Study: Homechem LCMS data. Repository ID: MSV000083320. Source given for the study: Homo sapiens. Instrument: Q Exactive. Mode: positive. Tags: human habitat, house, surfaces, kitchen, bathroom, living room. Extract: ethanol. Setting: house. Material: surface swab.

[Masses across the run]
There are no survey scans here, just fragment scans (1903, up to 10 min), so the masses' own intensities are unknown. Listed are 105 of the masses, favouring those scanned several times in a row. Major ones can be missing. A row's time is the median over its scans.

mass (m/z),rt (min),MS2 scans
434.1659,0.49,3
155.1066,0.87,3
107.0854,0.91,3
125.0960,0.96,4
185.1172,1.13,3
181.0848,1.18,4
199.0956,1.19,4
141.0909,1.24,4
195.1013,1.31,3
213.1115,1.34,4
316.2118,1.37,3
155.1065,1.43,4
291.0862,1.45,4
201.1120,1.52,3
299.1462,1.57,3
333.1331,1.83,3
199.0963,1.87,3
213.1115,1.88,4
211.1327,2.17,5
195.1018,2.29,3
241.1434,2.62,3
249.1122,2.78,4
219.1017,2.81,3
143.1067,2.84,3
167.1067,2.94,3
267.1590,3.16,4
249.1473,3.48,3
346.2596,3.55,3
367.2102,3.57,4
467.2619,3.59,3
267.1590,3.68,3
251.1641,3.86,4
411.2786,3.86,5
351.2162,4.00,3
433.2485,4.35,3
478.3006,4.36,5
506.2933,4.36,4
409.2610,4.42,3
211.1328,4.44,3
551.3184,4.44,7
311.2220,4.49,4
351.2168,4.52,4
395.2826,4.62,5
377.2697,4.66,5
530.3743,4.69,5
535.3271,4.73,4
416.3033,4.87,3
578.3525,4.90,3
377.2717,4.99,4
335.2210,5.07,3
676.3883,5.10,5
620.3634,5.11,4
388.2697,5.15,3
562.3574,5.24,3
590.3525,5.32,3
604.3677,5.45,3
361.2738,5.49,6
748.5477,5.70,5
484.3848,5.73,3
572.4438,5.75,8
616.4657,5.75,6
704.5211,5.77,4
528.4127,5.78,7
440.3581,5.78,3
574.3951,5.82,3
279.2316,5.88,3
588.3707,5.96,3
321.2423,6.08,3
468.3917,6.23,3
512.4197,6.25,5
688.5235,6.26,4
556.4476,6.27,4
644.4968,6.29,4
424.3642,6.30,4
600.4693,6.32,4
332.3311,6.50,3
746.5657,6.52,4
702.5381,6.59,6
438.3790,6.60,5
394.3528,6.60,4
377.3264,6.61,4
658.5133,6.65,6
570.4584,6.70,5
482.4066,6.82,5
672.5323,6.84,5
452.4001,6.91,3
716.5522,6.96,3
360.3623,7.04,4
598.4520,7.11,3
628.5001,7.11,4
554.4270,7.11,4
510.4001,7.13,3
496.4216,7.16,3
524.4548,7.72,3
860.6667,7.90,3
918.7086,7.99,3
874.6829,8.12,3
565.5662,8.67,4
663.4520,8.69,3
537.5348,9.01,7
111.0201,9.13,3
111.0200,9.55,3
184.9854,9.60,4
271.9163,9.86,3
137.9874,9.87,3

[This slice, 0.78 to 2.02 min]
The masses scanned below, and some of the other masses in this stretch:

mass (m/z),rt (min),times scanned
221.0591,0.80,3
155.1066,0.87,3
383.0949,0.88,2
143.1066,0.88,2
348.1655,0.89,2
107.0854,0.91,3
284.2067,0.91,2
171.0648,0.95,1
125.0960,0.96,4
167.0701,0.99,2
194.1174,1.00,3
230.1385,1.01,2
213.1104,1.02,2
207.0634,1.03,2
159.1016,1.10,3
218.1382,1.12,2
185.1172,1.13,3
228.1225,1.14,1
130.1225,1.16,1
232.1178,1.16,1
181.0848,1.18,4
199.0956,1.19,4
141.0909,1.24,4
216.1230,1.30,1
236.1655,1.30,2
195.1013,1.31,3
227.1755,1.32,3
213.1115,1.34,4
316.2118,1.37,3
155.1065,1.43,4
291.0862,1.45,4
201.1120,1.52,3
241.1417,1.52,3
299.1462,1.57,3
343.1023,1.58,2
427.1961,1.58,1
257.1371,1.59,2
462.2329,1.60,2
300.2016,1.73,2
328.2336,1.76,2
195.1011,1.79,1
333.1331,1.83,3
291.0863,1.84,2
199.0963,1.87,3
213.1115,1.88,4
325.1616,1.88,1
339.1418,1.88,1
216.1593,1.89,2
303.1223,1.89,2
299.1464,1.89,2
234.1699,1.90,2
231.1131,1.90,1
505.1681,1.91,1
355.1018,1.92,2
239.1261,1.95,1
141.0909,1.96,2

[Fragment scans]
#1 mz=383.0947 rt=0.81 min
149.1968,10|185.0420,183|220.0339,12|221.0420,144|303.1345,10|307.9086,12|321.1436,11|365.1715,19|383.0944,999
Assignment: Likely formula C15H20O10 ([M+Na]+, ion C15H20NaO10+).
Fragment ions: 383.0944 = precursor; 221.0420 = C9H10NaO5+; 185.0420 = C6H10NaO5+
Candidates for C15H20O10 [M+Na]+, with the chance of each: 0.14 Glucosyringic acid, COc1cc(C(=O)O)cc(OC)c1OC1OC(CO)C(O)C(O)C1O; 0.08 Benzoic acid + 1O, 2MeO, O-Hex, COc1cc(C(=O)OC2OC(CO)C(O)C(O)C2O)cc(OC)c1O; 0.03 COc1cc(C(=O)OC2OC(CO)C(O)C(O)C2O)cc(O)c1OC; 0.75 not listed

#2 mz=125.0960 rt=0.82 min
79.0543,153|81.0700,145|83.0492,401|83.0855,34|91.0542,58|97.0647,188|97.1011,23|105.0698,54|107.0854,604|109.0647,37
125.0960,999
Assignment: The ion is C8H13O+. Likely class: Organooxygen compounds. Possibly formed in the source.
Fragment ions: 125.0960 = precursor; 109.0647 = C7H9O+ (loss of CH4); 107.0854 = C8H11+ (loss of H2O); 97.0647 = C6H9O+ (loss of C2H4); 91.0542 = C7H7+; 83.0855 = C6H11+ (loss of C2H2O); 83.0492 = C5H7O+ (loss of C3H6); 81.0700 = C6H9+ (loss of C2H4O); 79.0543 = C6H7+ (loss of C2H6O)

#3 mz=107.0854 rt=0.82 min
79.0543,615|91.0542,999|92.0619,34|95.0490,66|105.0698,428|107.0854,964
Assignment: The ion is C8H11+.
Fragment ions: 107.0854 = precursor; 91.0542 = C7H7+ (loss of CH4); 79.0543 = C6H7+ (loss of C2H4)
Candidates for C8H12O [M+H-H2O]+, with the chance of each: 0.07 2,5-dimethylcyclohexa-2,4-dien-1-ol, CC1=CC=C(C)C(O)C1; 0.06 1,5-dimethylcyclohexa-2,4-dien-1-ol, CC1=CC=CC(C)(O)C1; 0.05 1,4-dimethylcyclohexa-2,4-dien-1-ol, CC1=CCC(C)(O)C=C1; 0.82 not listed

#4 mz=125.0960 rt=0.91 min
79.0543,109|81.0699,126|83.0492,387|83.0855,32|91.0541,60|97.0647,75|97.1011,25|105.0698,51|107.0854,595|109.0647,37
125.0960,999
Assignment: The ion is C8H13O+. Likely class: Organooxygen compounds.
Fragment ions: 125.0960 = precursor; 109.0647 = C7H9O+ (loss of CH4); 107.0854 = C8H11+ (loss of H2O); 97.1011 = C7H13+ (loss of CO); 97.0647 = C6H9O+ (loss of C2H4); 91.0541 = C7H7+; 83.0855 = C6H11+ (loss of C2H2O); 83.0492 = C5H7O+ (loss of C3H6); 81.0699 = C6H9+ (loss of C2H4O); 79.0543 = C6H7+ (loss of C2H6O)

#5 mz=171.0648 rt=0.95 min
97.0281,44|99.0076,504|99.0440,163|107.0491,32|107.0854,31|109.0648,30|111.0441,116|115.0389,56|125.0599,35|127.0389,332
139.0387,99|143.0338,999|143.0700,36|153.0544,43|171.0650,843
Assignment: The ion is C8H11O4+.
Fragment ions: 171.0650 = precursor; 153.0544 = C8H9O3+ (loss of H2O); 143.0338 = C6H7O4+ (loss of C2H4); 139.0387 = C7H7O3+ (loss of CH4O); 127.0389 = C6H7O3+ (loss of C2H4O); 115.0389 = C5H7O3+ (loss of C3H4O); 111.0441 = C6H7O2+ (loss of C2H4O2); 99.0440 = C5H7O2+ (loss of C3H4O2); 99.0076 = C4H3O3+ (loss of C4H8O); 97.0281 = C5H5O2+ (loss of C3H6O2)

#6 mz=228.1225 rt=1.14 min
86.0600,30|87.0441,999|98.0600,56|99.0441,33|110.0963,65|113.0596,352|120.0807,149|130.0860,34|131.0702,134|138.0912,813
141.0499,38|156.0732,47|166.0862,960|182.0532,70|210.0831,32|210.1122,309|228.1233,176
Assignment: The ion is C11H18NO4+.
Fragment ions: 228.1233 = precursor; 210.1122 = C11H16NO3+ (loss of H2O); 166.0862 = C9H12NO2+ (loss of C2H6O2); 138.0912 = C8H12NO+ (loss of C3H6O3); 131.0702 = C6H11O3+ (loss of C5H7NO); 120.0807 = C8H10N+; 113.0596 = C6H9O2+; 110.0963 = C7H12N+; 98.0600 = C5H8NO+; 87.0441 = C4H7O2+

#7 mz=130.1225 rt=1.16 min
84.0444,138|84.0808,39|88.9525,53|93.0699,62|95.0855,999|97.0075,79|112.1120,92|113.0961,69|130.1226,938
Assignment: The ion is C7H16NO+.
Fragment ions: 130.1226 = precursor; 113.0961 = C7H13O+ (loss of NH3); 112.1120 = C7H14N+ (loss of H2O); 95.0855 = C7H11+ (loss of H2O + NH3)

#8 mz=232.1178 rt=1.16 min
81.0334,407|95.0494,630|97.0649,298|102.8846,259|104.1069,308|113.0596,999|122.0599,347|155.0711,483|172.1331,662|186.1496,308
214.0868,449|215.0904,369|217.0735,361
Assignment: The ion is C10H18NO5+.
Fragment ions: 215.0904 = C10H15O5+ (loss of NH3); 155.0711 = C8H11O3+ (loss of C2H7NO2); 113.0596 = C6H9O2+; 97.0649 = C6H9O+; 95.0494 = C6H7O+; 81.0334 = C5H5O+

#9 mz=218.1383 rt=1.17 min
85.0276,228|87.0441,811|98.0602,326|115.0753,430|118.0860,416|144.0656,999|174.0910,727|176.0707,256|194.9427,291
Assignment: Tentative composition C10H20NO4+.
Fragment ions: 144.0656 = C6H10NO3+ (loss of C4H10O); 118.0860 = C5H12NO2+; 115.0753 = C6H11O2+; 98.0602 = C5H8NO+; 87.0441 = C4H7O2+; 85.0276 = C4H5O2+

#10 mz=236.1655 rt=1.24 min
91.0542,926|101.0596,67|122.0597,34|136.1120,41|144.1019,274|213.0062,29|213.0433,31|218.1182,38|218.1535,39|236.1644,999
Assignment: Likely formula C14H22NO2 ([M]+, ion C14H22NO2+).
Fragment ions: 236.1644 = precursor; 218.1535 = C14H20NO+ (loss of H2O); 144.1019 = C7H14NO2+ (loss of C7H8); 136.1120 = C9H14N+; 101.0596 = C5H9O2+; 91.0542 = C7H7+
Candidates for C14H22NO2 [M]+, with the chance of each: 0.17 C[N+](C)(CCCCC(=O)O)Cc1ccccc1 (in silico); 0.83 not listed

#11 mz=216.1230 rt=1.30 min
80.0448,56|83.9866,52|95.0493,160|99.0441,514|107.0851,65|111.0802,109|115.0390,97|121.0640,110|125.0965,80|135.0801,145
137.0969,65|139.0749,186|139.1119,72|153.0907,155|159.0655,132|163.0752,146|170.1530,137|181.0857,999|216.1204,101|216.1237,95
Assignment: Likely formula C10H14O4 ([M+NH4]+, ion C10H18NO4+).
Fragment ions: 216.1237 = precursor; 216.1204 = precursor; 181.0857 = C10H13O3+ (loss of H2O + NH3); 163.0752 = C10H11O2+ (loss of 2 H2O + NH3); 159.0655 = C7H11O4+ (loss of C3H7N); 153.0907 = C9H13O2+ (loss of CH5NO2); 139.1119 = C9H15O+ (loss of CH3NO3); 139.0749 = C8H11O2+ (loss of C2H7NO2); 137.0969 = C9H13O+ (loss of CH5NO3); 135.0801 = C9H11O+; 125.0965 = C8H13O+ (loss of C2H5NO3); 121.0640 = C8H9O+; 115.0390 = C5H7O3+; 111.0802 = C7H11O+; 107.0851 = C8H11+; 99.0441 = C5H7O2+; 95.0493 = C6H7O+
Candidates for C10H14O4 [M+NH4]+, with the chance of each: 0.27 1-(2-methyl-5-oxooxolan-2-yl)pentane-1,4-dione, CC(=O)CCC(=O)C1(C)CCC(=O)O1; 0.15 5-methyl-5-[(5-oxooxolan-2-yl)methyl]oxolan-2-one, CC1(CC2CCC(=O)O2)CCC(=O)O1; 0.05 Cephalosporolide F, CC1CCC2(CC3OC(=O)CC3O2)O1; 0.53 not listed

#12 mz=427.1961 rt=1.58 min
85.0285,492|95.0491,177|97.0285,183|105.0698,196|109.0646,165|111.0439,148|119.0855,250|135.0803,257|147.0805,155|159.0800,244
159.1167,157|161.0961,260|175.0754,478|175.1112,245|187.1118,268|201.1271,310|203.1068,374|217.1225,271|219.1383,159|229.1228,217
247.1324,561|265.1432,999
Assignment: Likely formula C21H30O9 ([M+H]+, ion C21H31O9+).
Fragment ions: 265.1432 = C15H21O4+; 247.1324 = C15H19O3+; 229.1228 = C15H17O2+; 219.1383 = C14H19O2+; 217.1225 = C14H17O2+; 203.1068 = C13H15O2+; 201.1271 = C14H17O+; 187.1118 = C13H15O+; 175.1112 = C12H15O+; 175.0754 = C11H11O2+; 161.0961 = C11H13O+; 159.1167 = C12H15+; 159.0800 = C11H11O+; 147.0805 = C10H11O+; 135.0803 = C9H11O+; 119.0855 = C9H11+; 111.0439 = C6H7O2+; 109.0646 = C7H9O+; 105.0698 = C8H9+; 97.0285 = C5H5O2+; 95.0491 = C6H7O+; 85.0285 = C4H5O2+

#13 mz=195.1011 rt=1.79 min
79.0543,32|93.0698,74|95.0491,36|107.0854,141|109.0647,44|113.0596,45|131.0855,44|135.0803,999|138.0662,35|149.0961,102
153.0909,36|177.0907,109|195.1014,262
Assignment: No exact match. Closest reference: 3-hydroxy-4,6-nonadienoic acid, CCC=CC=CC(O)CC(=O)O ([M+H-H2O]+ 153.0910), shifted by +42.0106 (+C2H2O). (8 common, 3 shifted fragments) Ion formula C11H15O3+. The scaffold is a hypothesis.
Fragment ions: 195.1014 = precursor; 177.0907 = C11H13O2+ (loss of H2O); 153.0909 = C9H13O2+ (loss of C2H2O); 149.0961 = C10H13O+ (loss of CH2O2); 135.0803 = C9H11O+ (loss of C2H4O2); 109.0647 = C7H9O+ (loss of C4H6O2); 107.0854 = C8H11+ (loss of C3H4O3); 95.0491 = C6H7O+; 93.0698 = C7H9+; 79.0543 = C6H7+

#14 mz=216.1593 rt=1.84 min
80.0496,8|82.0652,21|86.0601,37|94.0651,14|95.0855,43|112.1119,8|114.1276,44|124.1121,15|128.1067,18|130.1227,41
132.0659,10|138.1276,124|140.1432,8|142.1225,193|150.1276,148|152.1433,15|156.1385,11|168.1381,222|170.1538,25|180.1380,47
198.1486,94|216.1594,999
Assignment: The ion is C11H22NO3+.
Fragment ions: 216.1594 = precursor; 198.1486 = C11H20NO2+ (loss of H2O); 180.1380 = C11H18NO+ (loss of 2 H2O); 170.1538 = C10H20NO+ (loss of CH2O2); 168.1381 = C10H18NO+ (loss of CH4O2); 156.1385 = C9H18NO+ (loss of C2H4O2); 152.1433 = C10H18N+ (loss of CH2O2 + H2O); 150.1276 = C10H16N+; 142.1225 = C8H16NO+ (loss of C3H6O2); 138.1276 = C9H16N+ (loss of C2H6O3); 132.0659 = C5H10NO3+ (loss of C6H12); 130.1227 = C7H16NO+ (loss of C4H6O2); 128.1067 = C7H14NO+ (loss of C4H8O2); 124.1121 = C8H14N+ (loss of C3H8O3); 114.1276 = C7H16N+; 95.0855 = C7H11+; 94.0651 = C6H8N+; 86.0601 = C4H8NO+; 82.0652 = C5H8N+

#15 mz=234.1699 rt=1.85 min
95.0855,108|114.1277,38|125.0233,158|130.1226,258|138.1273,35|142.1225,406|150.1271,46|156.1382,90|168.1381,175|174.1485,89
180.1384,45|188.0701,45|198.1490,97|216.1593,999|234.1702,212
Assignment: Likely formula C11H23NO4 ([M+H]+, ion C11H24NO4+).
Fragment ions: 234.1702 = precursor; 216.1593 = C11H22NO3+ (loss of H2O); 198.1490 = C11H20NO2+ (loss of 2 H2O); 180.1384 = C11H18NO+ (loss of 3 H2O); 174.1485 = C9H20NO2+ (loss of C2H4O2); 168.1381 = C10H18NO+; 156.1382 = C9H18NO+ (loss of C2H6O3); 150.1271 = C10H16N+; 142.1225 = C8H16NO+ (loss of C3H8O3); 130.1226 = C7H16NO+; 95.0855 = C7H11+
Candidates for C11H23NO4 [M+H]+, with the chance of each: 0.19 CCCCCC(O)C1NC(CO)C(O)C1O; 0.07 Sinbaglustat, CCCCCN1CC(O)C(O)C(O)C1CO; 0.74 not listed

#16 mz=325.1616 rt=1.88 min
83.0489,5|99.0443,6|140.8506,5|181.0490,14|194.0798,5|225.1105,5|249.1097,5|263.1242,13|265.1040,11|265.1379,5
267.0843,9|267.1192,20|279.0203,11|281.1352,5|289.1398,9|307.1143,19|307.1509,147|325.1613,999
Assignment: Likely formula C15H26O6 ([M+Na]+, ion C15H26NaO6+).
Fragment ions: 325.1613 = precursor; 307.1509 = C15H24NaO5+ (loss of H2O); 267.1192 = C12H20NaO5+ (loss of C3H6O); 267.0843 = C11H16NaO6+ (loss of C4H10); 265.1040 = C12H18NaO5+ (loss of C3H8O); 263.1242 = C13H20NaO4+ (loss of C2H6O2); 99.0443 = C5H7O2+

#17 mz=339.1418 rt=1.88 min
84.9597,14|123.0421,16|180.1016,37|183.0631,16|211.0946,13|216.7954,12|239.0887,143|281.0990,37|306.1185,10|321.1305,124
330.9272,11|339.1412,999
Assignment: Tentative composition C15H24NaO7+.
Fragment ions: 339.1412 = precursor; 321.1305 = C15H22NaO6+ (loss of H2O); 281.0990 = C12H18NaO6+ (loss of C3H6O); 239.0887 = C10H16NaO5+; 211.0946 = C9H16NaO4+; 183.0631 = C7H12NaO4+; 123.0421 = C5H8NaO2+

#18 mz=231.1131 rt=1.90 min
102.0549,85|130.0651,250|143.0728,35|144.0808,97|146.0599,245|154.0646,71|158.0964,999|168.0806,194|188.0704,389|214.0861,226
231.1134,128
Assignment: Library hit: Tetrahydroharman-3-carboxylic acid; C13H14N2O2; [M+H]+; CC1NC(C(=O)O)Cc2c1[nH]c1ccccc21. A positional isomer or stereoisomer could give the same spectrum. Belongs to Harmala alkaloids.
Fragment ions: 231.1134 = precursor; 214.0861 = C13H12NO2+ (loss of NH3); 188.0704 = C11H10NO2+ (loss of C2H5N); 168.0806 = C12H10N+ (loss of CH5NO2); 158.0964 = C11H12N+ (loss of C2H3NO2); 154.0646 = C11H8N+ (loss of C2H7NO2); 146.0599 = C9H8NO+ (loss of C4H7NO); 144.0808 = C10H10N+ (loss of C3H5NO2); 130.0651 = C9H8N+ indolylmethyl (quinolinium); 102.0549 = C4H8NO2+

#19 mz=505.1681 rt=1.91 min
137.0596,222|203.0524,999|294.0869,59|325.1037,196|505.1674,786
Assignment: [M+Na]+, C23H30O11, COc1cc(C(CO)C(OC2OC(CO)C(O)C(O)C2O)c2ccc(O)c(OC)c2)ccc1O, Hovetrichoside A [level 2] No standard was run, so an isomer is possible. (Stilbenes).
Fragment ions: 505.1674 = precursor; 325.1037 = C17H18NaO5+; 203.0524 = C6H12NaO6+; 137.0596 = C8H9O2+

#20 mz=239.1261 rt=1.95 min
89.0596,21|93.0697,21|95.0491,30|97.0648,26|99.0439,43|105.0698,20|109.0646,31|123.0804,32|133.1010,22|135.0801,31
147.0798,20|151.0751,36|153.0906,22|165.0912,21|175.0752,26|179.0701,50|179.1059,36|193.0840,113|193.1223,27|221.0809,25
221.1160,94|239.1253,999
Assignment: Neutral losses: H2O to 221.1160, C2H6O to 193.0840, C2H4O2 to 179.1059. Fragments with one fitting formula: 133.1010 C10H13+, 105.0698 C8H9+, 97.0648 C6H9O+, 95.0491 C6H7O+, 93.0697 C7H9+, 89.0596 C4H9O2+. Commonly read as 89.0596 (polyethylene glycol unit), though other structures fit.

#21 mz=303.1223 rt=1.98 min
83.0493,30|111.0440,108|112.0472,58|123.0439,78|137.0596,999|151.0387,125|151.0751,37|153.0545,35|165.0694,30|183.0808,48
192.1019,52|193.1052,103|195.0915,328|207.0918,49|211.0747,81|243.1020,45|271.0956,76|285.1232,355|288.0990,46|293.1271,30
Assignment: Likely formula C17H18O5 ([M+H]+, ion C17H19O5+).
Fragment ions: 271.0956 = C16H15O4+ (loss of CH4O); 243.1020 = C15H15O3+ (loss of C2H4O2); 211.0747 = C14H11O2+ (loss of C3H8O3); 183.0808 = C13H11O+; 151.0387 = C8H7O3+; 137.0596 = C8H9O2+; 123.0439 = C7H7O2+; 111.0440 = C6H7O2+
Candidates for C17H18O5 [M+H]+, with the chance of each: 0.08 1,3-bis(4-hydroxy-3-methoxyphenyl)propan-2-one, COc1cc(CC(=O)Cc2ccc(O)c(OC)c2)ccc1O; 0.05 COC1=CC(=O)C(C(C)Cc2ccc(OC)c(O)c2)=CC1=O; 0.04 Griffithane D, COC1=CC(=O)C(CCCc2ccc(O)c(OC)c2)=CC1=O; 0.83 not listed

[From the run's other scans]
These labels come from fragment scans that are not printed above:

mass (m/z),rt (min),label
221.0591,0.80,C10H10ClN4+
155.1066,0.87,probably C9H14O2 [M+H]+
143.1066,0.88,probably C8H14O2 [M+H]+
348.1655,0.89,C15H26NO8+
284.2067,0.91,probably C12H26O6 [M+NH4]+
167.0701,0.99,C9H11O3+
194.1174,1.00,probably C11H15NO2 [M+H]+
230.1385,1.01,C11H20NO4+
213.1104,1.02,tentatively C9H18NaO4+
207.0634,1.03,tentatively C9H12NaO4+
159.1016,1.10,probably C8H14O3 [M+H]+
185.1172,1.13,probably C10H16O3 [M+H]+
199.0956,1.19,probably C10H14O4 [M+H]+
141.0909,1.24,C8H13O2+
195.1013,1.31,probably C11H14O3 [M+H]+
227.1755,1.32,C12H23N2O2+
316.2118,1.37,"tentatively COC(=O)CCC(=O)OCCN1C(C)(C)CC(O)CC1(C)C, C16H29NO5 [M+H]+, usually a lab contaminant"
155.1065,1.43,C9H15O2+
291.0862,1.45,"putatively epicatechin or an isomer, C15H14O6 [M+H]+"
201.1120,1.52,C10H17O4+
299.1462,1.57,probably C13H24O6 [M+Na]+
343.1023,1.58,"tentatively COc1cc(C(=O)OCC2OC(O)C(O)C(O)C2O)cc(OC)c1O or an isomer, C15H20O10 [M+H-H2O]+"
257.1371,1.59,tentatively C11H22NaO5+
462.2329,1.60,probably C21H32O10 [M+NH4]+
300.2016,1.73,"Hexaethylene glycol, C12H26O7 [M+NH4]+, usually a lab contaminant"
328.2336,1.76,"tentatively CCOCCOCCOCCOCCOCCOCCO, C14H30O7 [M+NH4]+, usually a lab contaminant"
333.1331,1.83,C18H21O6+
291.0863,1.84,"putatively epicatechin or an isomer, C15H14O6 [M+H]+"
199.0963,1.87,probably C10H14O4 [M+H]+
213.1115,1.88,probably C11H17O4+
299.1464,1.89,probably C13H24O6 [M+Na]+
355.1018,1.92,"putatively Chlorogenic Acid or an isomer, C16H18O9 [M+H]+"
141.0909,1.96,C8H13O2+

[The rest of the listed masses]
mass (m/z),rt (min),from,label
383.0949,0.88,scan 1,probably C15H20O10 [M+Na]+
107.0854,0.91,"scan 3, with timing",probably [M+H-2H2O]+ of the molecule that gives 143.1066 (C8H14O2)
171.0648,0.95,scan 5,C8H11O4+
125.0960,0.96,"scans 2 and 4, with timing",probably [M+H-H2O]+ of the molecule that gives 143.1066 (C8H14O2)
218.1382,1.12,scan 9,tentatively C10H20NO4+
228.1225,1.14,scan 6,C11H18NO4+
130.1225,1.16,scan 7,C7H16NO+
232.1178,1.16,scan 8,C10H18NO5+
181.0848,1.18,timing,probably [M+H-H2O]+ of the molecule that gives 199.0956 (C10H14O4)
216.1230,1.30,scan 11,probably C10H14O4 [M+NH4]+
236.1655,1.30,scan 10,probably C14H22NO2 [M]+
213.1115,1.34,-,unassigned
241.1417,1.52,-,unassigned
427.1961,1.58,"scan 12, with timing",probably [M+H-H2O]+ of the molecule that gives 462.2329 (C21H32O10)
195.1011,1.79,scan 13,C11H15O3+
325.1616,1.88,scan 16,probably C15H26O6 [M+Na]+
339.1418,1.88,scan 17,tentatively C15H24NaO7+
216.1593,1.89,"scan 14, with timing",probably [M+H-H2O]+ of the molecule that gives 234.1699 (C11H23NO4)
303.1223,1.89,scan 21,probably C17H18O5 [M+H]+
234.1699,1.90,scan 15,probably C11H23NO4 [M+H]+
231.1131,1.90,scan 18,"putatively Tetrahydroharman-3-carboxylic acid, C13H14N2O2 [M+H]+"
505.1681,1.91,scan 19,"putatively Hovetrichoside A or an isomer, C23H30O11 [M+Na]+"
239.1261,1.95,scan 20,unassigned

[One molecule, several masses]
- At 0.88 min, 3 masses probably come from one molecule, C8H14O2: 143.1066 [M+H]+, 125.0960 [M+H-H2O]+ and 107.0854 [M+H-2H2O]+.
- At 1.19 min, 2 masses probably come from one molecule, C10H14O4: 199.0956 [M+H]+ and 181.0848 [M+H-H2O]+.
- At 1.60 min, 2 masses probably come from one molecule, C21H32O10: 462.2329 [M+NH4]+ and 427.1961 [M+H-H2O]+.
- At 1.90 min, 2 masses probably come from one molecule, C11H23NO4: 234.1699 [M+H]+ and 216.1593 [M+H-H2O]+.